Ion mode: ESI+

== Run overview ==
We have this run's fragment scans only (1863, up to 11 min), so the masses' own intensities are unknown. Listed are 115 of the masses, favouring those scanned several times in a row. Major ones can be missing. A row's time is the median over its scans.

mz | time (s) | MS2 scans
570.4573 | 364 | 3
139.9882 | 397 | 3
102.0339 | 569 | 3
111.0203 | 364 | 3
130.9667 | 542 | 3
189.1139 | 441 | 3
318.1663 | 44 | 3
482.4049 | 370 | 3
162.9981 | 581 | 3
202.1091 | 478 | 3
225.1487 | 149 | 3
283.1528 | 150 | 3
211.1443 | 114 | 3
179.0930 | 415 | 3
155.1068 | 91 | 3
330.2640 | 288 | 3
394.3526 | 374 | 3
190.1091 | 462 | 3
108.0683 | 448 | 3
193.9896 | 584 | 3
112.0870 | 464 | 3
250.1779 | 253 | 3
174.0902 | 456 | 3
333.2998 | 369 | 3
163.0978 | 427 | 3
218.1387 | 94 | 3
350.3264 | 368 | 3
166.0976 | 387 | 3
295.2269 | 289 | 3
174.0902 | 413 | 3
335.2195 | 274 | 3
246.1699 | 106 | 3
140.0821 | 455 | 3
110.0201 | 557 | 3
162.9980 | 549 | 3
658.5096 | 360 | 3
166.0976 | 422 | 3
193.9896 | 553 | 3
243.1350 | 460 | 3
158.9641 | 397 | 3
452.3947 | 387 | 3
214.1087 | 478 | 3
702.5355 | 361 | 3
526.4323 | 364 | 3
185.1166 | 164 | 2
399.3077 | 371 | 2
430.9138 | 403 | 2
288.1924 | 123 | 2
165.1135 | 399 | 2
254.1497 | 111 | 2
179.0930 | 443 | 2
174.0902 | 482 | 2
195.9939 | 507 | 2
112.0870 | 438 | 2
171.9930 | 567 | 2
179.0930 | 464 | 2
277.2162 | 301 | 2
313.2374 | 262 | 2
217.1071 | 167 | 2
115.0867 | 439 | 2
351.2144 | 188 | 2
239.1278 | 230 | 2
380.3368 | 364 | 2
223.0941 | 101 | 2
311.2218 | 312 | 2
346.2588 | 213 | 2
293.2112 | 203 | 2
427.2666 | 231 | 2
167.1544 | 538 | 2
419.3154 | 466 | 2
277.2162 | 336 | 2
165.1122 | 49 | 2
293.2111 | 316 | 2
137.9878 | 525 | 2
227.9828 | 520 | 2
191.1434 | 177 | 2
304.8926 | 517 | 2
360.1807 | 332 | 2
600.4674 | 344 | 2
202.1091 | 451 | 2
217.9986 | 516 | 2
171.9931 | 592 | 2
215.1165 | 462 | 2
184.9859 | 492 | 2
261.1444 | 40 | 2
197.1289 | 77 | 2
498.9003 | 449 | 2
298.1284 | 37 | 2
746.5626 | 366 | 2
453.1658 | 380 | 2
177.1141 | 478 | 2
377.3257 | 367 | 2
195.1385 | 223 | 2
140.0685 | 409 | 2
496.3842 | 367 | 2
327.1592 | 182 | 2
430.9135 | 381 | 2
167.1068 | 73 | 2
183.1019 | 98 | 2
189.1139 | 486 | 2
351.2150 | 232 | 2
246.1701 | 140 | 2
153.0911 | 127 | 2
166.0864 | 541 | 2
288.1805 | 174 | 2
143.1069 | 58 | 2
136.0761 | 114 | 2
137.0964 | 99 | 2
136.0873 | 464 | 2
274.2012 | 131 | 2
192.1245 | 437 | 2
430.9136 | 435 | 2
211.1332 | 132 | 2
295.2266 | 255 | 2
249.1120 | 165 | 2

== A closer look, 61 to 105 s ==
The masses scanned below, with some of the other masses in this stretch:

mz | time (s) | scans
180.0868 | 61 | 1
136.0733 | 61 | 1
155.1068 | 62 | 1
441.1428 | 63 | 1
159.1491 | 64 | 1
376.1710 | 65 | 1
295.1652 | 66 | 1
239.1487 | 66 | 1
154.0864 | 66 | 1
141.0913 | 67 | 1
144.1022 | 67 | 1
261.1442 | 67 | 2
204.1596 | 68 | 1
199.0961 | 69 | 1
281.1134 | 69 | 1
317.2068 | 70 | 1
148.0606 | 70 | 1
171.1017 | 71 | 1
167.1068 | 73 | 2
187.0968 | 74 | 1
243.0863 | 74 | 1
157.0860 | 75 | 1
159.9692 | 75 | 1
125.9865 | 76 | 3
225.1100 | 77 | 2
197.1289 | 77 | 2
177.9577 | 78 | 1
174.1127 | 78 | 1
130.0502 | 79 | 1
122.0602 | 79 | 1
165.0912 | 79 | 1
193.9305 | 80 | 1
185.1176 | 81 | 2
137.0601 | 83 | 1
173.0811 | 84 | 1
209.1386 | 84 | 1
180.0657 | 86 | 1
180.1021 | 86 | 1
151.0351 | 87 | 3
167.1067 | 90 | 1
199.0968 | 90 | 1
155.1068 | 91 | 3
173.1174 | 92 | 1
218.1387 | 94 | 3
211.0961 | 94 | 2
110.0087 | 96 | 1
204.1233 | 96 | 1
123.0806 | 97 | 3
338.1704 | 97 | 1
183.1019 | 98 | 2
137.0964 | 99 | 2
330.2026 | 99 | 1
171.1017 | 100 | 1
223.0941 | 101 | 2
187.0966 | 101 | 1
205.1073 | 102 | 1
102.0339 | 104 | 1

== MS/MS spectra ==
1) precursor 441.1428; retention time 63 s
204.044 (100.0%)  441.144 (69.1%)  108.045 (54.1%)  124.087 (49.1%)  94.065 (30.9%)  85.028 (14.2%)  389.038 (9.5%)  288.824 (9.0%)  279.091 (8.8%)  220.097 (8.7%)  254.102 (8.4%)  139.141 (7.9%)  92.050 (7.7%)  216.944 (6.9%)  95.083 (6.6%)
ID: [M+H]+ of C18H24N4O7S; best candidate, uncertain: Cc1cc(C)nc(NS(=O)(=O)c2ccc(NC3OC(CO)C(O)C(O)C3O)cc2)n1. Likely class: Benzene and substituted derivatives.
Peaks: 85.028: C4H5O2+; 92.050: C6H6N+; 94.065: C6H8N+; 108.045: C6H6NO+; 124.087: C6H10N3+; 220.097: C12H14NO3+; 254.102: C12H16NO5+; 279.091: C12H15N4O2S+; 441.144: precursor
Structure candidates for C18H24N4O7S [M+H]+, most likely first: Cc1cc(C)nc(NS(=O)(=O)c2ccc(NC3OC(CO)C(O)C(O)C3O)cc2)n1 (70%); not listed (30%)

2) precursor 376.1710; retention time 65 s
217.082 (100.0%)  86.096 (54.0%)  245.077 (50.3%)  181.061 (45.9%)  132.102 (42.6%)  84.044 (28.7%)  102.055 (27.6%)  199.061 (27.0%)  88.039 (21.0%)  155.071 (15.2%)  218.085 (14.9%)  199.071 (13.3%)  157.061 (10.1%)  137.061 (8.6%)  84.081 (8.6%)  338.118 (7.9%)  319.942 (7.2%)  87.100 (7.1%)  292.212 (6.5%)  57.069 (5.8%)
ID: Likely formula C15H25N3O8 ([M+H]+, ion C15H26N3O8+).
Peaks: 57.069: C4H9+; 84.044: C4H6NO+; 84.081: C5H10N+; 86.096: C5H12N+; 88.039: C3H6NO2+; 102.055: C4H8NO2+; 132.102: C6H14NO2+; 155.071: C8H11O3+; 157.061: C6H9N2O3+; 181.061: C8H9N2O3+; 199.061: C9H11O5+; 199.071: C8H11N2O4+; 217.082: C8H13N2O5+; 245.077: C9H13N2O6+
Structure candidates for C15H25N3O8 [M+H]+, most likely first: Asp-Glu-Leu, CC(C)CC(NC(=O)C(CCC(=O)O)NC(=O)C(N)CC(=O)O)C(=O)O (10%); Asp-Glu-Ile, CCC(C)C(NC(=O)C(CCC(=O)O)NC(=O)C(N)CC(=O)O)C(=O)O (7%); Glu-Asp-Ile, CCC(C)C(NC(=O)C(CC(=O)O)NC(=O)C(N)CCC(=O)O)C(=O)O (4%); not listed (79%)

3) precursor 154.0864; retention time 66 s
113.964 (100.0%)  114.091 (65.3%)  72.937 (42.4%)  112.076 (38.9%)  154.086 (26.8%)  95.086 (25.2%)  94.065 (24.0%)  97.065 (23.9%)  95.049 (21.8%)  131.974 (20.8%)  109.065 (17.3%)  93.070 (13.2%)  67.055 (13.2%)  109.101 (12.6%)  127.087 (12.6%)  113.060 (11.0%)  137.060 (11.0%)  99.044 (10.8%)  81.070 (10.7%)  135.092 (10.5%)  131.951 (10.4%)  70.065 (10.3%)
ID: Ion formula probably C8H12NO2+.
Peaks: 67.055: C5H7+ (C3H5NO2 lost); 70.065: C4H8N+ (C4H4O2 lost); 81.070: C6H9+ (C2H3NO2 lost); 93.070: C7H9+ (CH3NO2 lost); 94.065: C6H8N+ (C2H4O2 lost); 95.049: C6H7O+ (C2H5NO lost); 95.086: C7H11+ (CHNO2 lost); 97.065: C6H9O+ (C2H3NO lost); 99.044: C5H7O2+ (C3H5N lost); 109.065: C7H9O+ (CH3NO lost); 112.076: C6H10NO+ (C2H2O lost); 113.060: C6H9O2+ (C2H3N lost); 137.060: C8H9O2+ (NH3 lost); 154.086: precursor

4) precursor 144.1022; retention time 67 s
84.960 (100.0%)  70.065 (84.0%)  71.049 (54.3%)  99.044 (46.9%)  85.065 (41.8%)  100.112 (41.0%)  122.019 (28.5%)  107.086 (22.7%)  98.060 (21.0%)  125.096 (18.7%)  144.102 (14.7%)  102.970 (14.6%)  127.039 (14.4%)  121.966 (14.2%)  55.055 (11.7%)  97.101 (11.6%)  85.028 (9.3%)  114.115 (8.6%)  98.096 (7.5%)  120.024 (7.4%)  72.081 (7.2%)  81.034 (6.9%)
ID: Ion formula probably C7H14NO2+.
Peaks: 55.055: C4H7+ (C3H7NO2 lost); 70.065: C4H8N+ (C3H6O2 lost); 71.049: C4H7O+ (C3H7NO lost); 72.081: C4H10N+ (C3H4O2 lost); 81.034: C5H5O+; 85.028: C4H5O2+ (C3H9N lost); 85.065: C5H9O+ (C2H5NO lost); 98.060: C5H8NO+ (C2H6O lost); 98.096: C6H12N+ (CH2O2 lost); 99.044: C5H7O2+ (C2H7N lost); 100.112: C6H14N+ (CO2 lost); 144.102: precursor

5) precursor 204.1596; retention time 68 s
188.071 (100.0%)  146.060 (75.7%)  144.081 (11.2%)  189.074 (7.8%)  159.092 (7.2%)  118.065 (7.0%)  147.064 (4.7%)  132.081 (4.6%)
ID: Composition C10H22NO3+; not identified further. A better scan would help confirm this. Much of the strong signal is not assigned to this ion.

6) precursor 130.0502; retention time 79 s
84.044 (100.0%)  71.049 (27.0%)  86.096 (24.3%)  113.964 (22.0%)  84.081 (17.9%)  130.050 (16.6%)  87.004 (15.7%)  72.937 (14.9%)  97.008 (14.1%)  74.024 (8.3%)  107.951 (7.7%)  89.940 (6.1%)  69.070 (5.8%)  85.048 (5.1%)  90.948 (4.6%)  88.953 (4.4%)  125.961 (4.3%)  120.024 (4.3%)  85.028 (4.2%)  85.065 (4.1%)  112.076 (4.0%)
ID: Composition C5H8NO3+; not identified further.
Peaks: 71.049: C4H7O+ (CHNO2 lost); 74.024: C2H4NO2+ (C3H4O lost); 84.044: C4H6NO+ (CH2O2 lost); 85.028: C4H5O2+ (CH3NO lost); 130.050: precursor
Structure candidates, most likely first: 4-hydroxy-2,3-dihydro-1H-pyrrole-2-carboxylic acid, O=C(O)C1CC(O)=CN1 as [M+H]+ (8%); Pyroglutamic acid, O=C1CCC(C(=O)O)N1 as [M+H]+ (5%); glutamic acid, NC(CCC(=O)O)C(=O)O as [M+H-H2O]+ (3%); not listed (84%)

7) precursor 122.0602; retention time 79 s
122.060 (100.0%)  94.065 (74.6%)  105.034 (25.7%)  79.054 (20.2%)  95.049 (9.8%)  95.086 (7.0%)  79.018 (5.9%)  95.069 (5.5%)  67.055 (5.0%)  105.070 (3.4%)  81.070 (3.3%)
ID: Composition C7H8NO+; not identified further.
Peaks: 67.055: C5H7+ (C2HNO lost); 79.018: C5H3O+ (C2H5N lost); 79.054: C6H7+ (HNCO lost); 94.065: C6H8N+ (CO lost); 95.049: C6H7O+ (HCN lost); 105.034: C7H5O+ (NH3 lost); 122.060: precursor
Structure candidates, most likely first: Benzamide, NC(=O)c1ccccc1 as [M+H]+ (15%); Gabaculine, NC1C=CC=C(C(=O)O)C1 as [M+H-H2O]+ (7%); NC=C1C=CC=CC1=O as [M+H]+ (3%); 6-aminocyclohexa-1,3-diene-1-carboxylic acid, NC1CC=CC=C1C(=O)O as [M+H-H2O]+ (3%); not listed (72%)

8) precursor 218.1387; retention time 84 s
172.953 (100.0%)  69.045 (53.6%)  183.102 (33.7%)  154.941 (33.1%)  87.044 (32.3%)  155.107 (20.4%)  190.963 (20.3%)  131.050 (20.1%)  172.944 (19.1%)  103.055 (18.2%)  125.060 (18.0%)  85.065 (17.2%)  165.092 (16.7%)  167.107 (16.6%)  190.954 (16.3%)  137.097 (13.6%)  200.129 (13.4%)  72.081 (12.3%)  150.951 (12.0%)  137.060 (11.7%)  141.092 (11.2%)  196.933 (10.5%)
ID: Composition C10H20NO4+; not identified further.

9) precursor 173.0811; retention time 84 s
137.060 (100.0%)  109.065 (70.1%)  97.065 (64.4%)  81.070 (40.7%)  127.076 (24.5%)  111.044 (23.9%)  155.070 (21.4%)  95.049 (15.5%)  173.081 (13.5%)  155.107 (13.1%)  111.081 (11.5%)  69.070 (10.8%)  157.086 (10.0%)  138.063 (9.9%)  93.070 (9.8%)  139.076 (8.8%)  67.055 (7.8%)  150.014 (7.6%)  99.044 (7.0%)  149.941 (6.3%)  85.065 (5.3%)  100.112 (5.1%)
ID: Composition C8H13O4+; not identified further.
Peaks: 67.055: C5H7+; 69.070: C5H9+; 81.070: C6H9+ (C2H4O4 lost); 85.065: C5H9O+ (C3H4O3 lost); 93.070: C7H9+ (CH4O4 lost); 95.049: C6H7O+ (C2H6O3 lost); 97.065: C6H9O+ (C2H4O3 lost); 99.044: C5H7O2+ (C3H6O2 lost); 109.065: C7H9O+ (CH2O2 + H2O lost); 111.044: C6H7O2+ (C2H6O2 lost); 111.081: C7H11O+ (CH2O3 lost); 127.076: C7H11O2+ (CH2O2 lost); 137.060: C8H9O2+ (2 H2O lost); 155.070: C8H11O3+ (H2O lost); 173.081: precursor

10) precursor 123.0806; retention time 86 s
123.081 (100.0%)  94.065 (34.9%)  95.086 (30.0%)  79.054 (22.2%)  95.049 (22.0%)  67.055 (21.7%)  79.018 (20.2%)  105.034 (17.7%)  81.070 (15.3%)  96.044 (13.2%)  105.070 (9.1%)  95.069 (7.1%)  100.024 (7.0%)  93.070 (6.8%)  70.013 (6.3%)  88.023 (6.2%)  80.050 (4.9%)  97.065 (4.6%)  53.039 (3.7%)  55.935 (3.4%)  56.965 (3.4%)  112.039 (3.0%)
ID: Likely formula C8H10O ([M+H]+, ion C8H11O+).
Peaks: 53.039: C4H5+ (C4H6O lost); 67.055: C5H7+ (C3H4O lost); 79.018: C5H3O+ (C3H8 lost); 79.054: C6H7+ (C2H4O lost); 81.070: C6H9+ (C2H2O lost); 93.070: C7H9+ (CH2O lost); 95.049: C6H7O+ (C2H4 lost); 95.086: C7H11+ (CO lost); 97.065: C6H9O+ (C2H2 lost); 105.070: C8H9+ (H2O lost); 123.081: precursor
Structure candidates for C8H10O [M+H]+, most likely first: 1-Phenylethanol, CC(O)c1ccccc1 (12%); 2-Phenylethanol, OCCc1ccccc1 (5%); 2-Methylbenzyl alcohol, Cc1ccccc1CO (5%); not listed (78%)

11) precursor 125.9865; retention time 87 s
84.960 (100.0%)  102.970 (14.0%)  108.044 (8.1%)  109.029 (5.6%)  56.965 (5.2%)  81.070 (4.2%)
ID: Reads as calcium adduct ion (CaC3H4NO2+).

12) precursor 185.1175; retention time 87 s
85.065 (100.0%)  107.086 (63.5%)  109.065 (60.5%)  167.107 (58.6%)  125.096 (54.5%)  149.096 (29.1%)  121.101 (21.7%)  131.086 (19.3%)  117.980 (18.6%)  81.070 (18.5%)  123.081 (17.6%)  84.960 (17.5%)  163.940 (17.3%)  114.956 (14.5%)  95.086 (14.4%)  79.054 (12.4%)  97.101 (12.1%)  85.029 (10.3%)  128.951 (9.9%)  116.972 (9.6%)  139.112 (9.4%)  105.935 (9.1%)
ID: Likely formula C10H16O3 ([M+H]+, ion C10H17O3+).
Peaks: 79.054: C6H7+; 81.070: C6H9+; 85.029: C4H5O2+; 85.065: C5H9O+; 95.086: C7H11+ (C3H6O3 lost); 97.101: C7H13+ (C3H4O3 lost); 107.086: C8H11+ (C2H6O3 lost); 109.065: C7H9O+ (C3H8O2 lost); 121.101: C9H13+ (CH2O2 + H2O lost); 123.081: C8H11O+ (C2H6O2 lost); 125.096: C8H13O+ (C2H4O2 lost); 131.086: C10H11+ (3 H2O lost); 139.112: C9H15O+ (CH2O2 lost); 149.096: C10H13O+ (2 H2O lost); 167.107: C10H15O2+ (H2O lost)

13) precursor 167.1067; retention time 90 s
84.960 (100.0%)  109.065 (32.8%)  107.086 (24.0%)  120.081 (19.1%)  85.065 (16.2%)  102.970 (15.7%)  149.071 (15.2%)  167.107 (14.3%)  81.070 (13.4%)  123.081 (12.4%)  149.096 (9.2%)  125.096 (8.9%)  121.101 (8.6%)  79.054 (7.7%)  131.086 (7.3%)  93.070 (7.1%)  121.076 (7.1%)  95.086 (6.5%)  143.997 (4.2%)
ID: Mass differences fit C2H4O2 to 107.086. Small ions: 149.096 C10H13O+, 125.096 C8H13O+, 123.081 C8H11O+, 121.101 C9H13+, 121.076 C7H9N2+, 120.081 C8H10N+, 109.065 C7H9O+, 107.086 C8H11+, 95.086 C7H11+, 93.070 C7H9+, 85.065 C5H9O+, 81.070 C6H9+, 79.054 C6H7+.

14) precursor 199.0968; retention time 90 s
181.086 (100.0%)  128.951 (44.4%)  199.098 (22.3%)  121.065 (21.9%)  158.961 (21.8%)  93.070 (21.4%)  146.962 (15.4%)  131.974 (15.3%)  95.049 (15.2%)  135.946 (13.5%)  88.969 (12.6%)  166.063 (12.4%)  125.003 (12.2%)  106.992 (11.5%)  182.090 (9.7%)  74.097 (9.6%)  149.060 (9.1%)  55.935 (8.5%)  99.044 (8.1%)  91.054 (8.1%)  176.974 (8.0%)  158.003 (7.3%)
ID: Likely formula C10H14O4 ([M+H]+, ion C10H15O4+).
Peaks: 91.054: C7H7+; 93.070: C7H9+; 95.049: C6H7O+; 99.044: C5H7O2+; 121.065: C8H9O+ (C2H6O3 lost); 149.060: C9H9O2+; 166.063: C9H10O3+•; 181.086: C10H13O3+ (H2O lost); 199.098: precursor

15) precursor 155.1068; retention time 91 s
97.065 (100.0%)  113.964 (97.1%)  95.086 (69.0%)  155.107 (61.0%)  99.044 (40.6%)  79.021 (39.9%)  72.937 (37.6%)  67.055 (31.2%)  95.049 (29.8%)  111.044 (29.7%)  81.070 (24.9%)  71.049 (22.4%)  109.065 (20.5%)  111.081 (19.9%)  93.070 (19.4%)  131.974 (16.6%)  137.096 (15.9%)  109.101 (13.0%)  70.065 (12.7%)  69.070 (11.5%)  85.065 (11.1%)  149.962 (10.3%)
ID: Mass differences fit H2O to 137.096, C2H6O to 109.065, C4H8 to 99.044, C2H4O2 to 95.086. Small ions: 137.096 C9H13O+, 111.081 C7H11O+, 111.044 C6H7O2+, 109.101 C8H13+, 109.065 C7H9O+, 99.044 C5H7O2+, 97.065 C6H9O+, 95.086 C7H11+, 95.049 C6H7O+, 93.070 C7H9+, 85.065 C5H9O+, 81.070 C6H9+, 71.049 C4H7O+, 69.070 C5H9+, 67.055 C5H7+.

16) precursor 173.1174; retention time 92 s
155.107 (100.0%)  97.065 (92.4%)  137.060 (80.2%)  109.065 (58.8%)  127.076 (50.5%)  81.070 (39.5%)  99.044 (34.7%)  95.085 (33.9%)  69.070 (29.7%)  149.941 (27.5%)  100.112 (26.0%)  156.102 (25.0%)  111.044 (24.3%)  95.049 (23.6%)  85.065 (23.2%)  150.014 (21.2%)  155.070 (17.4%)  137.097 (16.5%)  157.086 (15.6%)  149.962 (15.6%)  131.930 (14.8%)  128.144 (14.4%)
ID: Mass differences fit H2O to 155.107, 2 H2O to 137.097, C2H6O to 127.076. Small ions: 157.086 C8H13O3+, 155.107 C9H15O2+, 127.076 C7H11O2+, 100.112 C6H14N+, 99.044 C5H7O2+, 97.065 C6H9O+, 95.085 C7H11+, 85.065 C5H9O+, 81.070 C6H9+, 69.070 C5H9+.

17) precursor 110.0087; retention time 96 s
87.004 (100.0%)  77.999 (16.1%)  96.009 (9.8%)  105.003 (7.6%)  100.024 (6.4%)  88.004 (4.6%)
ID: Reads as magnesium adduct ion (MgC3H4NO2+).

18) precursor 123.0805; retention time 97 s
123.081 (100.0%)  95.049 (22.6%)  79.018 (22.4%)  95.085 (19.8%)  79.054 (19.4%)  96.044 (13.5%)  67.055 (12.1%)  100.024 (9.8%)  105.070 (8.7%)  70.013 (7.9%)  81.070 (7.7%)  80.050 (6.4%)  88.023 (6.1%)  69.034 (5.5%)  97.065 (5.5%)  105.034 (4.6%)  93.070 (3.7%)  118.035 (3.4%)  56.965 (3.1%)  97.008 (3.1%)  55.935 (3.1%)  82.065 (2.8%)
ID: Likely formula C8H10O ([M+H]+, ion C8H11O+).
Peaks: 67.055: C5H7+ (C3H4O lost); 69.034: C4H5O+ (C4H6 lost); 79.018: C5H3O+ (C3H8 lost); 79.054: C6H7+ (C2H4O lost); 81.070: C6H9+ (C2H2O lost); 93.070: C7H9+ (CH2O lost); 95.049: C6H7O+ (C2H4 lost); 95.085: C7H11+ (CO lost); 97.065: C6H9O+ (C2H2 lost); 105.070: C8H9+ (H2O lost); 123.081: precursor

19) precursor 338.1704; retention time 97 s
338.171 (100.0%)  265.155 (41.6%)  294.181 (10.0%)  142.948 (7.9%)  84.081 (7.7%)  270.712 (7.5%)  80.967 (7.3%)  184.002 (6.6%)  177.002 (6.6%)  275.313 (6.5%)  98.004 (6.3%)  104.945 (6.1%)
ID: Mass differences fit CO2 to 294.181. Small ions: 84.081 C5H10N+.

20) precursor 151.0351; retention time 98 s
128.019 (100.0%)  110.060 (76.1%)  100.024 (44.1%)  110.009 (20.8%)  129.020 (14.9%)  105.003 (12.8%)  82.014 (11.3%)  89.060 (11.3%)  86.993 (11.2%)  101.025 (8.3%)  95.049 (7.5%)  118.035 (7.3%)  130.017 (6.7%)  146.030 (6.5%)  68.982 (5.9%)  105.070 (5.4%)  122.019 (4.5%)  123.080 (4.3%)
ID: Reads as magnesium adduct ion (MgC5H7N2O2+). A better scan would help confirm this.

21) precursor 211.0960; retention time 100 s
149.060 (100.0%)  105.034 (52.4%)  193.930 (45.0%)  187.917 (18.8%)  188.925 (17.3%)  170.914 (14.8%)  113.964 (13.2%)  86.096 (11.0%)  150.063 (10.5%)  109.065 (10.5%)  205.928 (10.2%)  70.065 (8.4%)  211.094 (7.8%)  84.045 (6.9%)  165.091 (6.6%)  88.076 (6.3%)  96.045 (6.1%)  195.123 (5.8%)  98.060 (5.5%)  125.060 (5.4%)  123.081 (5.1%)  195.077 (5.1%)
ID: Small ions: 125.060 C7H9O2+, 123.081 C8H11O+, 109.065 C7H9O+, 88.076 C4H10NO+, 70.065 C4H8N+.

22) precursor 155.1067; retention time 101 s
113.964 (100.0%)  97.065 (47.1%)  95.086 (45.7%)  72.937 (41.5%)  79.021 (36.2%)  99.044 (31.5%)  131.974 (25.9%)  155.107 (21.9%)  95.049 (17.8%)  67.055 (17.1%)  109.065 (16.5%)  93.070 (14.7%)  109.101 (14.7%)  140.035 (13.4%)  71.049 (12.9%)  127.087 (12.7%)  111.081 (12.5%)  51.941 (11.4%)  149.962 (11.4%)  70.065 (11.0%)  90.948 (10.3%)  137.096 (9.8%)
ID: Mass differences fit CH2O2 to 109.101, C2H6O to 109.065, C4H8 to 99.044, C2H4O2 to 95.086. Small ions: 137.096 C9H13O+, 127.087 C6H11N2O+, 111.081 C7H11O+, 109.101 C8H13+, 109.065 C7H9O+, 99.044 C5H7O2+, 97.065 C6H9O+, 95.086 C7H11+, 95.049 C6H7O+, 93.070 C7H9+, 71.049 C4H7O+, 67.055 C5H7+.

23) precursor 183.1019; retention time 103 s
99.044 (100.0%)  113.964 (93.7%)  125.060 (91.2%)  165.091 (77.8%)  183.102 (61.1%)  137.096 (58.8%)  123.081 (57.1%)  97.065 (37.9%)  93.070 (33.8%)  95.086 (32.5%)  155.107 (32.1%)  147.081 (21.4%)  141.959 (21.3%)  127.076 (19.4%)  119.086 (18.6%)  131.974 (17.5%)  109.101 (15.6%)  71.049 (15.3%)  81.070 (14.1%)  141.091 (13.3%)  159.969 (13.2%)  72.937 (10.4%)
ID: Likely formula C10H14O3 ([M+H]+, ion C10H15O3+).
Peaks: 71.049: C4H7O+; 81.070: C6H9+; 93.070: C7H9+ (C3H6O3 lost); 95.086: C7H11+ (C3H4O3 lost); 97.065: C6H9O+ (C4H6O2 lost); 99.044: C5H7O2+ (C5H8O lost); 109.101: C8H13+ (C2H2O3 lost); 119.086: C9H11+ (CH2O2 + H2O lost); 123.081: C8H11O+ (C2H4O2 lost); 125.060: C7H9O2+ (C3H6O lost); 127.076: C7H11O2+ (C3H4O lost); 137.096: C9H13O+ (CH2O2 lost); 141.091: C8H13O2+ (C2H2O lost); 147.081: C10H11O+ (2 H2O lost); 155.107: C9H15O2+ (CO lost); 165.091: C10H13O2+ (H2O lost); 183.102: precursor

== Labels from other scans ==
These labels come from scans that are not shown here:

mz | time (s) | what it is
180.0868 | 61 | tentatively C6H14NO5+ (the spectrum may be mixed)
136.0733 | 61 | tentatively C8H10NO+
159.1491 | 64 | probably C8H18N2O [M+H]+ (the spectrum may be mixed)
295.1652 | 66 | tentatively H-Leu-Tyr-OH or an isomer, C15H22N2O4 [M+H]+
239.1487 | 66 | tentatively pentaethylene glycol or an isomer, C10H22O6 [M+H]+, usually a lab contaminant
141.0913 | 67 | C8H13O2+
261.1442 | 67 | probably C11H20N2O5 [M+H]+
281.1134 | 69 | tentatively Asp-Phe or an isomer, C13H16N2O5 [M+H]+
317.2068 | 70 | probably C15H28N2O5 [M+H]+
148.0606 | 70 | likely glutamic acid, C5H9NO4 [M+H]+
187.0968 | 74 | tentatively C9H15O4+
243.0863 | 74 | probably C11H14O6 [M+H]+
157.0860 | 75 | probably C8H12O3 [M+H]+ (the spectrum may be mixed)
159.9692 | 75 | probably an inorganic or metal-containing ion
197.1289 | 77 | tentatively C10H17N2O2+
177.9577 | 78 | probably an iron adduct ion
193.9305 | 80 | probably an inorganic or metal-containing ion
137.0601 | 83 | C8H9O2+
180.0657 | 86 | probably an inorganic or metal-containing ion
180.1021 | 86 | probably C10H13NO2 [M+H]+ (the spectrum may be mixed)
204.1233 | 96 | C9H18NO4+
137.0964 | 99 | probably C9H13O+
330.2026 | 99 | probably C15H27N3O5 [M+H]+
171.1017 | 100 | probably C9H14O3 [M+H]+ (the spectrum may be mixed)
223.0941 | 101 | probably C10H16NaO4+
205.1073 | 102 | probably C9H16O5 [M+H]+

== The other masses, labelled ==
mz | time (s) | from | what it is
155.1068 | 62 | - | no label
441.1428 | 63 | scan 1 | tentatively Cc1cc(C)nc(NS(=O)(=O)c2ccc(NC3OC(CO)C(O)C(O)C3O)cc2)n1, C18H24N4O7S [M+H]+
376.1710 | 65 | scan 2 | probably C15H25N3O8 [M+H]+
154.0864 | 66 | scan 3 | tentatively C8H12NO2+
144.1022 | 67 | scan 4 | tentatively C7H14NO2+
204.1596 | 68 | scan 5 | probably C10H22NO3+ (the spectrum may be mixed)
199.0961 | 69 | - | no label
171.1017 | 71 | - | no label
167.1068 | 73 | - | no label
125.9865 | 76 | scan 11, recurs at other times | probably a calcium adduct ion (perhaps background, or a peak's tail)
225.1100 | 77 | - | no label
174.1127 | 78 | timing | probably [M+NH4]+ of the molecule that gives 157.0860 (C8H12O3)
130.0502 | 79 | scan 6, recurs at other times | C5H8NO3+ (perhaps background, or a peak's tail)
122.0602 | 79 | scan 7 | C7H8NO+
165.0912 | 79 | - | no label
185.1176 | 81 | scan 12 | probably C10H16O3 [M+H]+
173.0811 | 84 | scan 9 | C8H13O4+
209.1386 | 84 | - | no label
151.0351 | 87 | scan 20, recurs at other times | probably a magnesium adduct ion (perhaps background, or a peak's tail)
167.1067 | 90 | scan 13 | no label
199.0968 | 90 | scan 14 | probably C10H14O4 [M+H]+
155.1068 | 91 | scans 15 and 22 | no label
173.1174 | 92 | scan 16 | no label
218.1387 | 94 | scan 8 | probably C10H20NO4+
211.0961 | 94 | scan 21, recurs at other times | no label (perhaps background, or a peak's tail)
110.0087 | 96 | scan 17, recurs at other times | probably a magnesium adduct ion (perhaps background, or a peak's tail)
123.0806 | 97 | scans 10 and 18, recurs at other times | probably C8H10O [M+H]+ (perhaps background, or a peak's tail)
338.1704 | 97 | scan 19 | no label
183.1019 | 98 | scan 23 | probably C10H14O3 [M+H]+
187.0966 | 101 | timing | probably [M+H-H2O]+ of the molecule that gives 205.1073 (C9H16O5)
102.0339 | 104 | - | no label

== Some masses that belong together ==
- At 75 s, 2 masses probably come from one molecule, C8H12O3: 157.0860 [M+H]+ and 174.1127 [M+NH4]+.
- At 102 s, 2 masses probably come from one molecule, C9H16O5: 205.1073 [M+H]+ and 187.0966 [M+H-H2O]+.